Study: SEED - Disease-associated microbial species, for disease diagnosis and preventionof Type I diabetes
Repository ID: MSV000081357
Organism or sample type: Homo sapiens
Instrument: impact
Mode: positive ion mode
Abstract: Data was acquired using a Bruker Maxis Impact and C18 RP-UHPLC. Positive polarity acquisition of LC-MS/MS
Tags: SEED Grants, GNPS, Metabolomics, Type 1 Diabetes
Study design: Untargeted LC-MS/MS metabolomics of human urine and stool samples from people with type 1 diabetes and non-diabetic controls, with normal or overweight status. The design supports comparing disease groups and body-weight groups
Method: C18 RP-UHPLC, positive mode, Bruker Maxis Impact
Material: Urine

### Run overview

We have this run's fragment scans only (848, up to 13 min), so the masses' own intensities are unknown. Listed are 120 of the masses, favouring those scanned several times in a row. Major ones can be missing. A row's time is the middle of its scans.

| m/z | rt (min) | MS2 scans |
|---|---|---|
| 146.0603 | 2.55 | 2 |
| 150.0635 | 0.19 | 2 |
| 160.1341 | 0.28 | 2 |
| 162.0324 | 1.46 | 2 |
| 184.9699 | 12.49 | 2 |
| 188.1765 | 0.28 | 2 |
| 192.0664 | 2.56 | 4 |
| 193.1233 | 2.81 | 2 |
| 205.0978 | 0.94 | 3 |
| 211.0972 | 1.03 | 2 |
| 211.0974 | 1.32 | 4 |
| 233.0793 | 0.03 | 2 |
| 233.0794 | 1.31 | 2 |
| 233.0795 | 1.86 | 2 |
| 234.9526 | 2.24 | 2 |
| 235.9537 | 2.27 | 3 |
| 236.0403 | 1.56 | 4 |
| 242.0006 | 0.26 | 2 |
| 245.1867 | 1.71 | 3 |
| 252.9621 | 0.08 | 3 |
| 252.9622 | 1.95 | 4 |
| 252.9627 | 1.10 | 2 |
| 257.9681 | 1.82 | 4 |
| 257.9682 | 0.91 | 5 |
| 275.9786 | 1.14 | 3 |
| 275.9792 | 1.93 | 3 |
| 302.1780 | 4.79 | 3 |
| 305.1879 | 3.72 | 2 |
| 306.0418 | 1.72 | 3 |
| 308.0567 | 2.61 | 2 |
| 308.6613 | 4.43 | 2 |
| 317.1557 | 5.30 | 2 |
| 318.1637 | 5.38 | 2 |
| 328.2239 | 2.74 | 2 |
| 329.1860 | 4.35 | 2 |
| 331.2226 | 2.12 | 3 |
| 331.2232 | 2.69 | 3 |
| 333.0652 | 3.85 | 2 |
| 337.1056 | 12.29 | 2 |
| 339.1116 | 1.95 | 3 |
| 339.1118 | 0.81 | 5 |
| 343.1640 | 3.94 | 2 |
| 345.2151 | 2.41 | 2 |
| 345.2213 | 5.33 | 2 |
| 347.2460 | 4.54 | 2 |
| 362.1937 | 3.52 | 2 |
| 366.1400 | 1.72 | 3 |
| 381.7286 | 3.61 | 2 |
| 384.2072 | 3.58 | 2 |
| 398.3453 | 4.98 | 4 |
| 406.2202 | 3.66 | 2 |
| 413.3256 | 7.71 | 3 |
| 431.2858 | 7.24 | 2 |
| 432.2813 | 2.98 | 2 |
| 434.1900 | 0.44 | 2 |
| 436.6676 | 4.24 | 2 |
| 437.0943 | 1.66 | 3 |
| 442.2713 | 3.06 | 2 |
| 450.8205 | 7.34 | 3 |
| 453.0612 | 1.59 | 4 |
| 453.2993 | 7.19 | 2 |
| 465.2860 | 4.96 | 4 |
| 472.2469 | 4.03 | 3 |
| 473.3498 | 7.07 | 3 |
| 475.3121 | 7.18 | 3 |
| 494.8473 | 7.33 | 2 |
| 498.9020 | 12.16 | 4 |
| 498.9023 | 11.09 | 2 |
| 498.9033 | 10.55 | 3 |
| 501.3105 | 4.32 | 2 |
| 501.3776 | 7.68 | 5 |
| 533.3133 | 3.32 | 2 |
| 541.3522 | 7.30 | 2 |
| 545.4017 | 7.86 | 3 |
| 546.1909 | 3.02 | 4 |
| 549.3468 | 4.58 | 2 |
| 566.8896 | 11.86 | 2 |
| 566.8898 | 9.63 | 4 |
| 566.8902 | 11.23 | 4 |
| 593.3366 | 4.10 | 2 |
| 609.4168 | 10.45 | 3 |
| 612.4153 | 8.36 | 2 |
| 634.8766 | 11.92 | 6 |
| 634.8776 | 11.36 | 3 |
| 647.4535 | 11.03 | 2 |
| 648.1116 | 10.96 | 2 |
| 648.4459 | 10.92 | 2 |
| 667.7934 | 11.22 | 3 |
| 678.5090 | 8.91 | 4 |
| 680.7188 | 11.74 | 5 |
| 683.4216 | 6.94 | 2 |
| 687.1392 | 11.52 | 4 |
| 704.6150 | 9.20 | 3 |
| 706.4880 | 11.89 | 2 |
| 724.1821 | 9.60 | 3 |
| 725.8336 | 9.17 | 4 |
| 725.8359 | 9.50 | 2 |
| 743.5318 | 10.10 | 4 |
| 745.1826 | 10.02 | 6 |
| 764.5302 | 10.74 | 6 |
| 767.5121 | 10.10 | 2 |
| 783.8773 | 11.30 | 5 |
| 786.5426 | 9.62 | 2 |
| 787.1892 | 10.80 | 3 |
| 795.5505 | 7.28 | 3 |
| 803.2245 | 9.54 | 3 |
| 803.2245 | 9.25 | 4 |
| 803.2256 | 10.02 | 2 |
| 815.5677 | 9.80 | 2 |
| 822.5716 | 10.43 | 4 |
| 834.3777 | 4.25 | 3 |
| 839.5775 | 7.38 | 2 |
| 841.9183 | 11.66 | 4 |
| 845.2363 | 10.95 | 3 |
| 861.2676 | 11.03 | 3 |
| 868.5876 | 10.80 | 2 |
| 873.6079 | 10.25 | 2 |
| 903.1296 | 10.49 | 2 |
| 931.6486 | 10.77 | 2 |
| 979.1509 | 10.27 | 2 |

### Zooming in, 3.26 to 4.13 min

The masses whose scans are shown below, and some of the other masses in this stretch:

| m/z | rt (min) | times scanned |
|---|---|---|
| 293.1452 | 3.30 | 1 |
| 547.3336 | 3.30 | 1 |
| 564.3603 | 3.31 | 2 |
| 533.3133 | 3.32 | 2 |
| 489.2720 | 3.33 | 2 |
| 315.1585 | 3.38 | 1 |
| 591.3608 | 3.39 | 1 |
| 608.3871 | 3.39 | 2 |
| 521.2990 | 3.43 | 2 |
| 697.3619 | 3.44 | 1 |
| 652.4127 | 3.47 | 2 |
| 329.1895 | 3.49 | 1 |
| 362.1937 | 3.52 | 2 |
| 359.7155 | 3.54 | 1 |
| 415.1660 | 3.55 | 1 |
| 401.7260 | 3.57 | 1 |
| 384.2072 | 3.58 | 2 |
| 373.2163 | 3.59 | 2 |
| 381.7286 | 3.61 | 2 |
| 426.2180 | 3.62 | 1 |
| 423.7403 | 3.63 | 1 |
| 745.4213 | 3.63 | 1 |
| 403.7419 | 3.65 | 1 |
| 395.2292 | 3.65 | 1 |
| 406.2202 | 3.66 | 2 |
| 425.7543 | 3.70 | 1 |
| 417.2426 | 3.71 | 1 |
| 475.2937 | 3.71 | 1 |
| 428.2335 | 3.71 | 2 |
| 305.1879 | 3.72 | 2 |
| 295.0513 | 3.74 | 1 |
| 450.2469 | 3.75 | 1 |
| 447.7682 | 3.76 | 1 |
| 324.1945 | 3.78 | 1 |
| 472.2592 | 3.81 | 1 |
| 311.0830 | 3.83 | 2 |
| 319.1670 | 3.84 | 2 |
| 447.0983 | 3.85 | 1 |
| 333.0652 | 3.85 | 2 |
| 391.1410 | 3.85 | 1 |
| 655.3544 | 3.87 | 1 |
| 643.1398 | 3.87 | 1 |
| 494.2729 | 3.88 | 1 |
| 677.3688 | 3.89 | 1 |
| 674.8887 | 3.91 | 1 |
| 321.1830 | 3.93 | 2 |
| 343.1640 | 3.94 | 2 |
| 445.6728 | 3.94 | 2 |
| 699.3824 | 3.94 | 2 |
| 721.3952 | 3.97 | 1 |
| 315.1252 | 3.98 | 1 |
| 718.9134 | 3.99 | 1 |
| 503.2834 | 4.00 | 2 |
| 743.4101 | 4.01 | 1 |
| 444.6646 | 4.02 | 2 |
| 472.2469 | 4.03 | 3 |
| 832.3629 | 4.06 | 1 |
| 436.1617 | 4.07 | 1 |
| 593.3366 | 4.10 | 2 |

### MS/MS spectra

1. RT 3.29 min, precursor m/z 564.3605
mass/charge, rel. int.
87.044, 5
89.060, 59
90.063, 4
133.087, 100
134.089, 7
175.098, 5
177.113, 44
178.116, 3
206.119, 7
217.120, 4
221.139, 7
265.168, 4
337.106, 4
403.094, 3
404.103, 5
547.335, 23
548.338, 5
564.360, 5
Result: C24H50O13, [M+NH4]+: dodecaethylene glycol or an isomer (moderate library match). OCCOCCOCCOCCOCCOCCOCCOCCOCCOCCOCCOCCO.
Annotated peaks:
87.044: C4H7O2+
89.060: C4H9O2+
133.087: C6H13O3+
175.098: C8H15O4+
177.113: C8H17O4+
221.139: C10H21O5+
547.335: C24H51O13+ (NH3 lost)
564.360: C24H54NO13+ precursor

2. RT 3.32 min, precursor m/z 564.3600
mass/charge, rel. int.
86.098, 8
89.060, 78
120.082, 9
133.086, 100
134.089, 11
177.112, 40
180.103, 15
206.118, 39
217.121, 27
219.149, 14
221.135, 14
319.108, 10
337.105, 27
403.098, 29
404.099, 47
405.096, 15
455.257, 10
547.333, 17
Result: The ion is C24H54NO13+.
Annotated peaks:
89.060: C4H9O2+
133.086: C6H13O3+
177.112: C8H17O4+
180.103: C10H14NO2+
206.118: C12H16NO2+
217.121: C14H17O2+
547.333: C24H51O13+ (NH3 lost)

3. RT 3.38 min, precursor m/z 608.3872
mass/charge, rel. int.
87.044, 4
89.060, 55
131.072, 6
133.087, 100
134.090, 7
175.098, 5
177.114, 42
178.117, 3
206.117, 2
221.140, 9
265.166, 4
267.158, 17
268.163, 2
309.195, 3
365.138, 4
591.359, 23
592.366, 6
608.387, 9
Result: C26H54O14, [M+NH4]+: HO-PEG13-OH or an isomer (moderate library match). OCCOCCOCCOCCOCCOCCOCCOCCOCCOCCOCCOCCOCCO.
Annotated peaks:
87.044: C4H7O2+
89.060: C4H9O2+
133.087: C6H13O3+
177.114: C8H17O4+
221.140: C10H21O5+
265.166: C12H25O6+
608.387: C26H58NO14+ precursor

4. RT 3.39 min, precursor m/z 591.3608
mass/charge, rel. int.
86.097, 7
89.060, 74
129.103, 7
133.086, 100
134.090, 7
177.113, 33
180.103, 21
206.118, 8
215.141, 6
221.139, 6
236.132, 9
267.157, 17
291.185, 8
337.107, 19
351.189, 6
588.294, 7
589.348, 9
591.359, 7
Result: Elutes with scan 3, and the two masses fit one molecule, C26H54O14, as [M+NH4]+ there and [M+H]+ here. [M+H]+ of C26H54O14, probably HO-PEG13-OH, OCCOCCOCCOCCOCCOCCOCCOCCOCCOCCOCCOCCOCCO. A better scan would help confirm this.
Annotated peaks:
89.060: C4H9O2+ (*CCOCCO)
133.086: C6H13O3+ (*CCOCCOCCO)
177.113: C8H17O4+ (*CCOCCOCCOCCO)
215.141: C15H19O+
221.139: C10H21O5+ (*CCOCCOCCOCCOCCO)
267.157: C15H23O4+
591.359: C26H55O14+ precursor
Ranked candidates for C26H54O14 [M+H]+:
HO-PEG13-OH, OCCOCCOCCOCCOCCOCCOCCOCCOCCOCCOCCOCCOCCO, p=79%
other, p=21%

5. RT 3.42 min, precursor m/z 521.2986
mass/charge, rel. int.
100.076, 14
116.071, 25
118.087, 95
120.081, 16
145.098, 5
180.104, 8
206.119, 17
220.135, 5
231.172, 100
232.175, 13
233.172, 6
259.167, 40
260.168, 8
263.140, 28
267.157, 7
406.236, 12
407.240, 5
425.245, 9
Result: C26H41N4O7+; most likely C26H40N4O7 as [M+H]+. No structure assigned. Likely class: Carboxylic acids and derivatives.
Annotated peaks:
100.076: C5H10NO+
116.071: C5H10NO2+
118.087: C5H12NO2+
120.081: C8H10N+
145.098: C6H13N2O2+
180.104: C10H14NO2+
206.119: C12H16NO2+
220.135: C13H18NO2+
231.172: C11H23N2O3+
406.236: C21H32N3O5+ (C5H9NO2 lost)
425.245: C25H33N2O4+

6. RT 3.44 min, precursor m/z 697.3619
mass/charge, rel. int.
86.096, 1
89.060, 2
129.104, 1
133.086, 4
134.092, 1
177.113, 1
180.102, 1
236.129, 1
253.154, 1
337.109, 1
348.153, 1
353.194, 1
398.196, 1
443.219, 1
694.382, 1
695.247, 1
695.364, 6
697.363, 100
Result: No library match. Formula: undetermined. Small ions: 129.104 C6H13N2O+, 89.060 C4H9O2+, 86.096 C5H12N+. Possible markers: 89.060 (polyethylene glycol unit).

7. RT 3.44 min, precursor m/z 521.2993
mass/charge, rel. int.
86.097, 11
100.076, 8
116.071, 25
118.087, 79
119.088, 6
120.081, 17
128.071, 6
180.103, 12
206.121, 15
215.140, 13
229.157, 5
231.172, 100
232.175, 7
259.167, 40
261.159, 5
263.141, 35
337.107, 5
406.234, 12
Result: C26H41N4O7+; most likely C26H40N4O7 as [M+H]+. No structure assigned.
Annotated peaks:
86.097: C5H12N+
100.076: C5H10NO+
116.071: C5H10NO2+
118.087: C5H12NO2+
120.081: C8H10N+
128.071: C6H10NO2+
180.103: C10H14NO2+
215.140: C10H19N2O3+
231.172: C11H23N2O3+
337.107: C15H17N2O7+ (C11H24N2 lost)
406.234: C21H32N3O5+ (C5H9NO2 lost)

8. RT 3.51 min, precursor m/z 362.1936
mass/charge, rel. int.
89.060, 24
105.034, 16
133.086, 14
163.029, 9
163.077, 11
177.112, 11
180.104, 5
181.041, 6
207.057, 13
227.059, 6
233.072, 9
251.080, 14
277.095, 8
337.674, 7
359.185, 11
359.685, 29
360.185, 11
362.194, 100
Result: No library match. Formula: undetermined. Small ions: 89.060 C4H9O2+. Possible markers: 89.060 (polyethylene glycol unit).

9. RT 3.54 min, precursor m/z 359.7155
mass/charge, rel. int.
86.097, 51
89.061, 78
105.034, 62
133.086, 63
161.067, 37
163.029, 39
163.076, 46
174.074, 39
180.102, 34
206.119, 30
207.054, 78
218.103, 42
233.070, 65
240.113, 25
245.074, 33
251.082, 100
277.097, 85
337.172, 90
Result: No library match. Formula: undetermined. Small ions: 89.061 C4H9O2+, 86.097 C5H12N+. Possible markers: 89.061 (polyethylene glycol unit), 86.097 (leucine or isoleucine immonium).

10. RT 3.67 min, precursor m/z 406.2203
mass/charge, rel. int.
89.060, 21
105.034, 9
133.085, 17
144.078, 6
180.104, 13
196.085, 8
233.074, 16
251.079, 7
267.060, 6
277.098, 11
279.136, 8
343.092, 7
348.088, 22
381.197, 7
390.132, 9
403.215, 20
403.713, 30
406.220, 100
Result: Tentative composition C22H32NO6+. This ion alone may not settle the call.

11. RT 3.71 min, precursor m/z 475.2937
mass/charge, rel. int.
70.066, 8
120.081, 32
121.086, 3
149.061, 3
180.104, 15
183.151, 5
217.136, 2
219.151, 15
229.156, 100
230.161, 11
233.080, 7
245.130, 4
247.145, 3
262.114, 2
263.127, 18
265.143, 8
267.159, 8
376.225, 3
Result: C25H39N4O5+; most likely C25H38N4O5 as [M+H]+. No structure assigned.
Annotated peaks:
70.066: C4H8N+
120.081: C8H10N+
180.104: C10H14NO2+
183.151: C10H19N2O+
219.151: C13H19N2O+
263.127: C15H19O4+
265.143: C15H21O4+
Ranked candidates for C25H38N4O5 [M+H]+:
CCC(C)C(NC(=O)C1CCCN1C(=O)C(Cc1ccccc1)NC(=O)C(N)C(C)C)C(=O)O (in silico), p=12%
CC(C)CC(NC(=O)C1CCCN1C(=O)C(Cc1ccccc1)NC(=O)C(N)C(C)C)C(=O)O (in silico), p=5%
other, p=83%

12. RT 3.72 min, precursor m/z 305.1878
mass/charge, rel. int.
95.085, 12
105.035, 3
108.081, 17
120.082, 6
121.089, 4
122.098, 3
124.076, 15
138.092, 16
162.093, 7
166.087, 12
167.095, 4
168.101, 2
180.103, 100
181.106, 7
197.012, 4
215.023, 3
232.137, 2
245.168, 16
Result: The ion is C17H25N2O3+.
Annotated peaks:
95.085: C7H11+
108.081: C7H10N+ (C10H15NO3 lost)
120.082: C8H10N+ (C9H15NO3 lost)
124.076: C7H10NO+ (C10H15NO2 lost)
138.092: C8H12NO+ (C9H13NO2 lost)
162.093: C10H12NO+ (C7H13NO2 lost)
166.087: C9H12NO2+ (C8H13NO lost)
180.103: C10H14NO2+ (C7H11NO lost)
245.168: C15H21N2O+ (C2H4O2 lost)

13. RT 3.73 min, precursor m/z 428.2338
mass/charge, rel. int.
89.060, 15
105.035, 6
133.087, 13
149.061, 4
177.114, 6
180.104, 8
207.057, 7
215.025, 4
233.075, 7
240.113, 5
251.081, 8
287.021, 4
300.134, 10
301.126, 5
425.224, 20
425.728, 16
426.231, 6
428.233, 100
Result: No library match. Formula: undetermined. Small ions: 89.060 C4H9O2+. Possible markers: 89.060 (polyethylene glycol unit).

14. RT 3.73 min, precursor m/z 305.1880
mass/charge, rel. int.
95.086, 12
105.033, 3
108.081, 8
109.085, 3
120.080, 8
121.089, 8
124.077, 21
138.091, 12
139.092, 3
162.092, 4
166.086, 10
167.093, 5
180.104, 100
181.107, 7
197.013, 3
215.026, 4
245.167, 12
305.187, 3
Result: The ion is C17H25N2O3+.
Annotated peaks:
95.086: C7H11+
108.081: C7H10N+ (C10H15NO3 lost)
120.080: C8H10N+ (C9H15NO3 lost)
124.077: C7H10NO+ (C10H15NO2 lost)
138.091: C8H12NO+ (C9H13NO2 lost)
162.092: C10H12NO+ (C7H13NO2 lost)
166.086: C9H12NO2+ (C8H13NO lost)
180.104: C10H14NO2+ (C7H11NO lost)
245.167: C15H21N2O+ (C2H4O2 lost)
305.187: C17H25N2O3+ precursor

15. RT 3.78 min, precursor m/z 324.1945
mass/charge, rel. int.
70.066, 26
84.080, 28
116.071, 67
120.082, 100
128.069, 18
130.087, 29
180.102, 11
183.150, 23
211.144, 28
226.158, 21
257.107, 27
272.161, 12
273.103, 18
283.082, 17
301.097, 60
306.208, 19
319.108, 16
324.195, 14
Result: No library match. Formula: undetermined. Small ions: 116.071 C5H10NO2+, 84.080 C5H10N+, 70.066 C4H8N+. Possible markers: 84.080 (lysine or pipecolate immonium), 70.066 (proline immonium).

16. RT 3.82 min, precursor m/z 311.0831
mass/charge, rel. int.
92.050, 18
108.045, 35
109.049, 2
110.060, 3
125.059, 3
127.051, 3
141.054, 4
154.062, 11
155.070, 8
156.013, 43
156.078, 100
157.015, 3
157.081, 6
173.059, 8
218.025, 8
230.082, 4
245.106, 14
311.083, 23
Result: [M+H]+ of C12H14N4O4S, probably Sulfadimethoxine, COc1cc(NS(=O)(=O)c2ccc(N)cc2)nc(OC)n1.
Annotated peaks:
92.050: C6H6N+ (*c1ccc(N)cc1)
108.045: C6H6NO+
141.054: C7H9O3+ (C5H6N4OS lost)
154.062: C6H8N3O2+ (*Nc1cc(OC)nc(OC)n1)
155.070: C8H11O3+ (C4H4N4OS lost)
156.013: C6H6NO2S+ (*S(=O)(=O)c1ccc(N)cc1)
156.078: C6H10N3O2+ (*Nc1cc(OC)nc(OC)n1)
245.106: C12H13N4O2+ (H2O2S lost)
311.083: C12H15N4O4S+ precursor
Ranked candidates for C12H14N4O4S [M+H]+:
Sulfadimethoxine, COc1cc(NS(=O)(=O)c2ccc(N)cc2)nc(OC)n1, p=79%
sulphamoprine, COc1cc(OC)nc(NS(=O)(=O)c2ccc(N)cc2)n1, p=9%
Sulfadoxine, COc1ncnc(NS(=O)(=O)c2ccc(N)cc2)c1OC, p=5%
other, p=7%

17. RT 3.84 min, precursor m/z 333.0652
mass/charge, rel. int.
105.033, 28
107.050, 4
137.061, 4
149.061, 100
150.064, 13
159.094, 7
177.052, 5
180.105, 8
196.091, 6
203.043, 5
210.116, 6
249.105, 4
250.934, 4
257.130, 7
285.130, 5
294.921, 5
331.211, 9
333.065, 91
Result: Elutes with scan 16, and the two masses fit one molecule, C12H14N4O4S, as [M+H]+ there and [M+Na]+ here. Without that clue: Reads as inorganic or metal-containing ion. A better scan would help confirm this.

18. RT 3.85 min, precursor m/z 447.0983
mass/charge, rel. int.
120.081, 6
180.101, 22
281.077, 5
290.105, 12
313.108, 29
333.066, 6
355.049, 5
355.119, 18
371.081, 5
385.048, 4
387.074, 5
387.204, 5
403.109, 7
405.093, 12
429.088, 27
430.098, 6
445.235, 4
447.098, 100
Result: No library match. Formula: undetermined. Neutral losses: H2O to 429.088, CO2 to 403.109, C2H4O2 to 387.074.

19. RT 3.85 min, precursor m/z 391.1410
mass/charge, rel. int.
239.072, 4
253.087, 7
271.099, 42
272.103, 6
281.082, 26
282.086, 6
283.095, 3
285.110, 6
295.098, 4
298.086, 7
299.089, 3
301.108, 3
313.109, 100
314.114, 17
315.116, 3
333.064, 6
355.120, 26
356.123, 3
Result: C20H23O8+; most likely C20H22O8 as [M+H]+. No structure assigned.
Annotated peaks:
239.072: C15H11O3+ (C5H12O5 lost)
253.087: C16H13O3+ (C4H10O5 lost)
271.099: C16H15O4+ (C4H8O4 lost)
281.082: C17H13O4+
285.110: C17H17O4+ (C3H6O4 lost)
295.098: C18H15O4+
313.109: C18H17O5+ (C2H6O3 lost)
333.064: C16H13O8+ (C4H10 lost)
355.120: C20H19O6+ (2 H2O lost)
Ranked candidates for C20H22O8 [M+H]+:
COc1cc(CCC(=O)O)cc(-c2cc(CCC(=O)O)cc(OC)c2O)c1O, p=30%
COc1ccc(-c2c(CCC(=O)O)cc(OC)c(OC)c2OC)c(C(=O)O)c1, p=4%
other, p=66%

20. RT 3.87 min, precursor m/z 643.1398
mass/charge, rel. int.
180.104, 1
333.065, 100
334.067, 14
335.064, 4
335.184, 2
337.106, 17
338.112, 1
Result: Elutes with scan 16, and the two masses fit one molecule, C12H14N4O4S, as [M+H]+ there and [2M+Na]+ here. The ion is then C24H28N8NaO8S2+.

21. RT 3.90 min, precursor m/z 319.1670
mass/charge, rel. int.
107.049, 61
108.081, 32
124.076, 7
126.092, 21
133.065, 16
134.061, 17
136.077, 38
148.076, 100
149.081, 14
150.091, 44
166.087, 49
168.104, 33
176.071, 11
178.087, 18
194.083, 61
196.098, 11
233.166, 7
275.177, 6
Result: C17H23N2O4+; most likely C17H22N2O4 as [M+H]+. No structure assigned. A better scan would help confirm this.
Annotated peaks:
107.049: C7H7O+
108.081: C7H10N+
124.076: C7H10NO+ (C10H13NO3 lost)
126.092: C7H12NO+ (C10H11NO3 lost)
133.065: C9H9O+ (C8H14N2O3 lost)
134.061: C8H8NO+ (C9H15NO3 lost)
136.077: C8H10NO+ (C9H13NO3 lost)
148.076: C9H10NO+ (C8H13NO3 lost)
150.091: C9H12NO+ (C8H11NO3 lost)
166.087: C9H12NO2+ (C8H11NO2 lost)
168.104: C9H14NO2+ (C8H9NO2 lost)
176.071: C10H10NO2+ (C7H13NO2 lost)
178.087: C10H12NO2+ (C7H11NO2 lost)
194.083: C10H12NO3+ (C7H11NO lost)
196.098: C10H14NO3+ (C7H9NO lost)
233.166: C14H21N2O+ (C3H2O3 lost)
275.177: C16H23N2O2+ (CO2 lost)

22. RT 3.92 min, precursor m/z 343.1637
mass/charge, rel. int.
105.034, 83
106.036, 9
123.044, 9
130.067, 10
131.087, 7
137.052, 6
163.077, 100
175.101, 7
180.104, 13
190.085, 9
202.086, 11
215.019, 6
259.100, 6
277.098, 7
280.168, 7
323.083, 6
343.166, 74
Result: Tentative composition C19H23N2O4+. A better scan would help confirm this.
Annotated peaks:
105.034: C7H5O+
123.044: C7H7O2+
130.067: C9H8N+
131.087: C10H11+
163.077: C10H11O2+ (C9H12N2O2 lost)
180.104: C10H14NO2+ (C9H9NO2 lost)
190.085: C11H12NO2+ (C8H11NO2 lost)
202.086: C12H12NO2+ (C7H11NO2 lost)
277.098: C17H13N2O2+
343.166: C19H23N2O4+ precursor

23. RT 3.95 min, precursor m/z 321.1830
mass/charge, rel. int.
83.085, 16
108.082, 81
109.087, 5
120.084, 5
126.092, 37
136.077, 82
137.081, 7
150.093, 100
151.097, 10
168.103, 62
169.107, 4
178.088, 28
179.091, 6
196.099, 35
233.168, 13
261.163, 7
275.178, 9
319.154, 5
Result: C17H25N2O4+; most likely C17H24N2O4 as [M+H]+. No structure assigned.
Annotated peaks:
83.085: C6H11+
108.082: C7H10N+
126.092: C7H12NO+ (C10H13NO3 lost)
136.077: C8H10NO+ (C9H15NO3 lost)
150.093: C9H12NO+ (C8H13NO3 lost)
168.103: C9H14NO2+ (C8H11NO2 lost)
178.088: C10H12NO2+ (C7H13NO2 lost)
261.163: C15H21N2O2+ (C2H4O2 lost)
275.178: C16H23N2O2+ (CH2O2 lost)

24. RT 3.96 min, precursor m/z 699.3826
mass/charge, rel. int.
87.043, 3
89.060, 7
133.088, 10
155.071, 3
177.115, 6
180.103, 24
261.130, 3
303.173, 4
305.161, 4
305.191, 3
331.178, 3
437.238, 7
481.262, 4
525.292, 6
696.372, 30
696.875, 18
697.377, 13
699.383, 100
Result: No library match. Formula: undetermined. Small ions: 89.060 C4H9O2+, 87.043 C4H7O2+. Possible markers: 89.060 (polyethylene glycol unit).

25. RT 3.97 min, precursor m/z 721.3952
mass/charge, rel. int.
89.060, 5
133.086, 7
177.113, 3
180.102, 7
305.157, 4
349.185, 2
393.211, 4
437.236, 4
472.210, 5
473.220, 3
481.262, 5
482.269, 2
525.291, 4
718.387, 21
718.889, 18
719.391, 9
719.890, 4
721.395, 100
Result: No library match. Formula: undetermined. Small ions: 89.060 C4H9O2+. Possible markers: 89.060 (polyethylene glycol unit).

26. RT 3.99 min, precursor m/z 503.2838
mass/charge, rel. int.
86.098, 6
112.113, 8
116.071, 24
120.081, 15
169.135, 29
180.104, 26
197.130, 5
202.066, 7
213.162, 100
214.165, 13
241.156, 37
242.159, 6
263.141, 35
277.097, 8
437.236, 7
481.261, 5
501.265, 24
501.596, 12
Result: C26H39N4O6+; most likely C26H38N4O6 as [M+H]+. No structure assigned.
Annotated peaks:
86.098: C5H12N+
112.113: C7H14N+
116.071: C5H10NO2+
120.081: C8H10N+
169.135: C9H17N2O+
180.104: C10H14NO2+
202.066: C15H8N+
277.097: C12H13N4O4+
437.236: C21H33N4O6+ (C5H6 lost)

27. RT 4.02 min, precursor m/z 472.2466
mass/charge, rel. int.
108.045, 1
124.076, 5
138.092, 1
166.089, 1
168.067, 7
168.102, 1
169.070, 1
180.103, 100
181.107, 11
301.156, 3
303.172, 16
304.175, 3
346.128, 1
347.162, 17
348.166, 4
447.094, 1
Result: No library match. Formula candidates: C23H39NO7P+, score 0.36.

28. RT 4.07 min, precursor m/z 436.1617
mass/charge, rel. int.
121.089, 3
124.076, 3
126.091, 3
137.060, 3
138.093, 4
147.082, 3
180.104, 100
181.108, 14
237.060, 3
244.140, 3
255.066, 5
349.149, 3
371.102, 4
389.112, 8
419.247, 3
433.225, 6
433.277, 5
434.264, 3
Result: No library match. Formula candidates: C21H26NO9+, score 0.21.

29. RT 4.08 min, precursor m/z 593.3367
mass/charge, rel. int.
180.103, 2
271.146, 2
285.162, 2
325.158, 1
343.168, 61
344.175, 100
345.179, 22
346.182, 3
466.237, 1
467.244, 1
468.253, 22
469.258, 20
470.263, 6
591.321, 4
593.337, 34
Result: C33H45N4O6+; most likely C33H44N4O6 as [M+H]+. No structure assigned.
Annotated peaks:
344.175: C22H22N3O+
469.258: C28H37O6+ (C5H8N4 lost)
593.337: C33H45N4O6+ precursor
Ranked candidates for C33H44N4O6 [M+H]+:
CCC1=C(C)C(=O)NC1CC1=NC(=Cc2[nH]c(CC3NC(=O)C(CC)C3C)c(C)c2CCC(=O)O)C(CCC(=O)O)=C1C (in silico), p=12%
CCC=C(C)C(Cc1[nH]c(C=C2N=C(CC3NC(=O)C(C)=C3CC)C(C)=C2CCC(=O)O)c(CCC(=O)O)c1C)NC=O, p=4%
other, p=84%

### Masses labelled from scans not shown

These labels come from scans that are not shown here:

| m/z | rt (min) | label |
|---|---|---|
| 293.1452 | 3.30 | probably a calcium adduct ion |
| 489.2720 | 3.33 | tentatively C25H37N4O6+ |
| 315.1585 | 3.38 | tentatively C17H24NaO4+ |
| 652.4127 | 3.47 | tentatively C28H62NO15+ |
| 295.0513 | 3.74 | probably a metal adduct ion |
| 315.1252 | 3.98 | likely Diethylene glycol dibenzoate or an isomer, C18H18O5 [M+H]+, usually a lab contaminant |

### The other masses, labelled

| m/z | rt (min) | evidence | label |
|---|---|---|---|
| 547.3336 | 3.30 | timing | probably [M+H]+ of the molecule that gives 564.3603 (tentatively dodecaethylene glycol or an isomer), usually a lab contaminant |
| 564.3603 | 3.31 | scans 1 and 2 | tentatively dodecaethylene glycol or an isomer, C24H50O13 [M+NH4]+, usually a lab contaminant |
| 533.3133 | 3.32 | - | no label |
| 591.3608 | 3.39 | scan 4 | likely HO-PEG13-OH, C26H54O14 [M+H]+, usually a lab contaminant |
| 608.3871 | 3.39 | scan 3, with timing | probably [M+NH4]+ of the molecule that gives 591.3608 (likely HO-PEG13-OH), usually a lab contaminant |
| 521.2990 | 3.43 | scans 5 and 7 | probably C26H40N4O7 [M+H]+ |
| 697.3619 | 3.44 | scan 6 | no label |
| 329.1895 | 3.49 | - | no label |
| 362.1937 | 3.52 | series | likely an ethoxylated polymer, one of a series 44.026 Da apart in neutral mass |
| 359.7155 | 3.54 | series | likely an ethoxylated polymer, one of a series 44.026 Da apart in neutral mass |
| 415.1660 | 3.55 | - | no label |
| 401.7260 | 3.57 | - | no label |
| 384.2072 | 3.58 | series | likely an ethoxylated polymer, one of a series 44.026 Da apart in neutral mass |
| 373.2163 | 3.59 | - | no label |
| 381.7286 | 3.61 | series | likely an ethoxylated polymer, one of a series 44.026 Da apart in neutral mass |
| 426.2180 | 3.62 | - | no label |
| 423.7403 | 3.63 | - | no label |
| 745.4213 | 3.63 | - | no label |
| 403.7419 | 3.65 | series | likely an ethoxylated polymer, one of a series 44.026 Da apart in neutral mass |
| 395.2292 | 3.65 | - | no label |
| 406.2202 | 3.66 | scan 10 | tentatively C22H32NO6+, in a PEG-type series, so probably a contaminant |
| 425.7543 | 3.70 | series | likely an ethoxylated polymer, one of a series 44.026 Da apart in neutral mass |
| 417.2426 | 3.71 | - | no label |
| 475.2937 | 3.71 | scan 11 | probably C25H38N4O5 [M+H]+ |
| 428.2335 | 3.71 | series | likely an ethoxylated polymer, one of a series 44.026 Da apart in neutral mass |
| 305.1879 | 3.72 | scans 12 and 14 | C17H25N2O3+ |
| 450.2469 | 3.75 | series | likely an ethoxylated polymer, one of a series 44.026 Da apart in neutral mass |
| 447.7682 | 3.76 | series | likely an ethoxylated polymer, one of a series 44.026 Da apart in neutral mass |
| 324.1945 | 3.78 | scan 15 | no label |
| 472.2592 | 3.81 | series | likely an ethoxylated polymer, one of a series 44.026 Da apart in neutral mass |
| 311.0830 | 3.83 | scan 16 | likely Sulfadimethoxine, C12H14N4O4S [M+H]+, often an added standard |
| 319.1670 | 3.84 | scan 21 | probably C17H22N2O4 [M+H]+ |
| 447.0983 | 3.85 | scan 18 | no label |
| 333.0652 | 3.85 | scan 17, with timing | probably [M+Na]+ of the molecule that gives 311.0830 (likely Sulfadimethoxine), often an added standard |
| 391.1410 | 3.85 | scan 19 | probably C20H22O8 [M+H]+ |
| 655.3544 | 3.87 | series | likely an ethoxylated polymer, one of a series 44.026 Da apart in neutral mass |
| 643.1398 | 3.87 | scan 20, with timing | probably [2M+Na]+ of the molecule that gives 311.0830 (likely Sulfadimethoxine), often an added standard |
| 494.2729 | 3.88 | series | likely an ethoxylated polymer, one of a series 44.026 Da apart in neutral mass |
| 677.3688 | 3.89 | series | likely an ethoxylated polymer, one of a series 44.026 Da apart in neutral mass |
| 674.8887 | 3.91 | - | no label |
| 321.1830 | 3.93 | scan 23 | probably C17H24N2O4 [M+H]+ |
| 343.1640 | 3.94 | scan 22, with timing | tentatively C19H23N2O4+, though it may just be [M+Na]+ of the molecule that gives 321.1830 (C17H24N2O4) |
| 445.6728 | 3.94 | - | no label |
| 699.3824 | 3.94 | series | likely an ethoxylated polymer, one of a series 44.026 Da apart in neutral mass |
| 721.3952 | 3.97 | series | likely an ethoxylated polymer, one of a series 44.026 Da apart in neutral mass |
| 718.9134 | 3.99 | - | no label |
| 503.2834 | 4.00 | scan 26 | probably C26H38N4O6 [M+H]+ |
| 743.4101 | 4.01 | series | likely an ethoxylated polymer, one of a series 44.026 Da apart in neutral mass |
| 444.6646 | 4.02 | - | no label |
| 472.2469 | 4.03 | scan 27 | no label |
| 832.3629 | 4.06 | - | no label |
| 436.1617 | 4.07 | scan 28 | no label |
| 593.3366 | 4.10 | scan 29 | probably C33H44N4O6 [M+H]+ |

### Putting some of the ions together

- At 3.31 min, 2 masses probably come from one molecule, tentatively dodecaethylene glycol or an isomer (C24H50O13), usually a lab contaminant: 564.3603 [M+NH4]+ and 547.3336 [M+H]+.
- At 3.39 min, 2 masses probably come from one molecule, likely HO-PEG13-OH (C26H54O14), usually a lab contaminant: 591.3608 [M+H]+ and 608.3871 [M+NH4]+.
- At 3.83 min, 3 masses probably come from one molecule, likely Sulfadimethoxine (C12H14N4O4S), often an added standard: 311.0830 [M+H]+, 333.0652 [M+Na]+ and 643.1398 [2M+Na]+.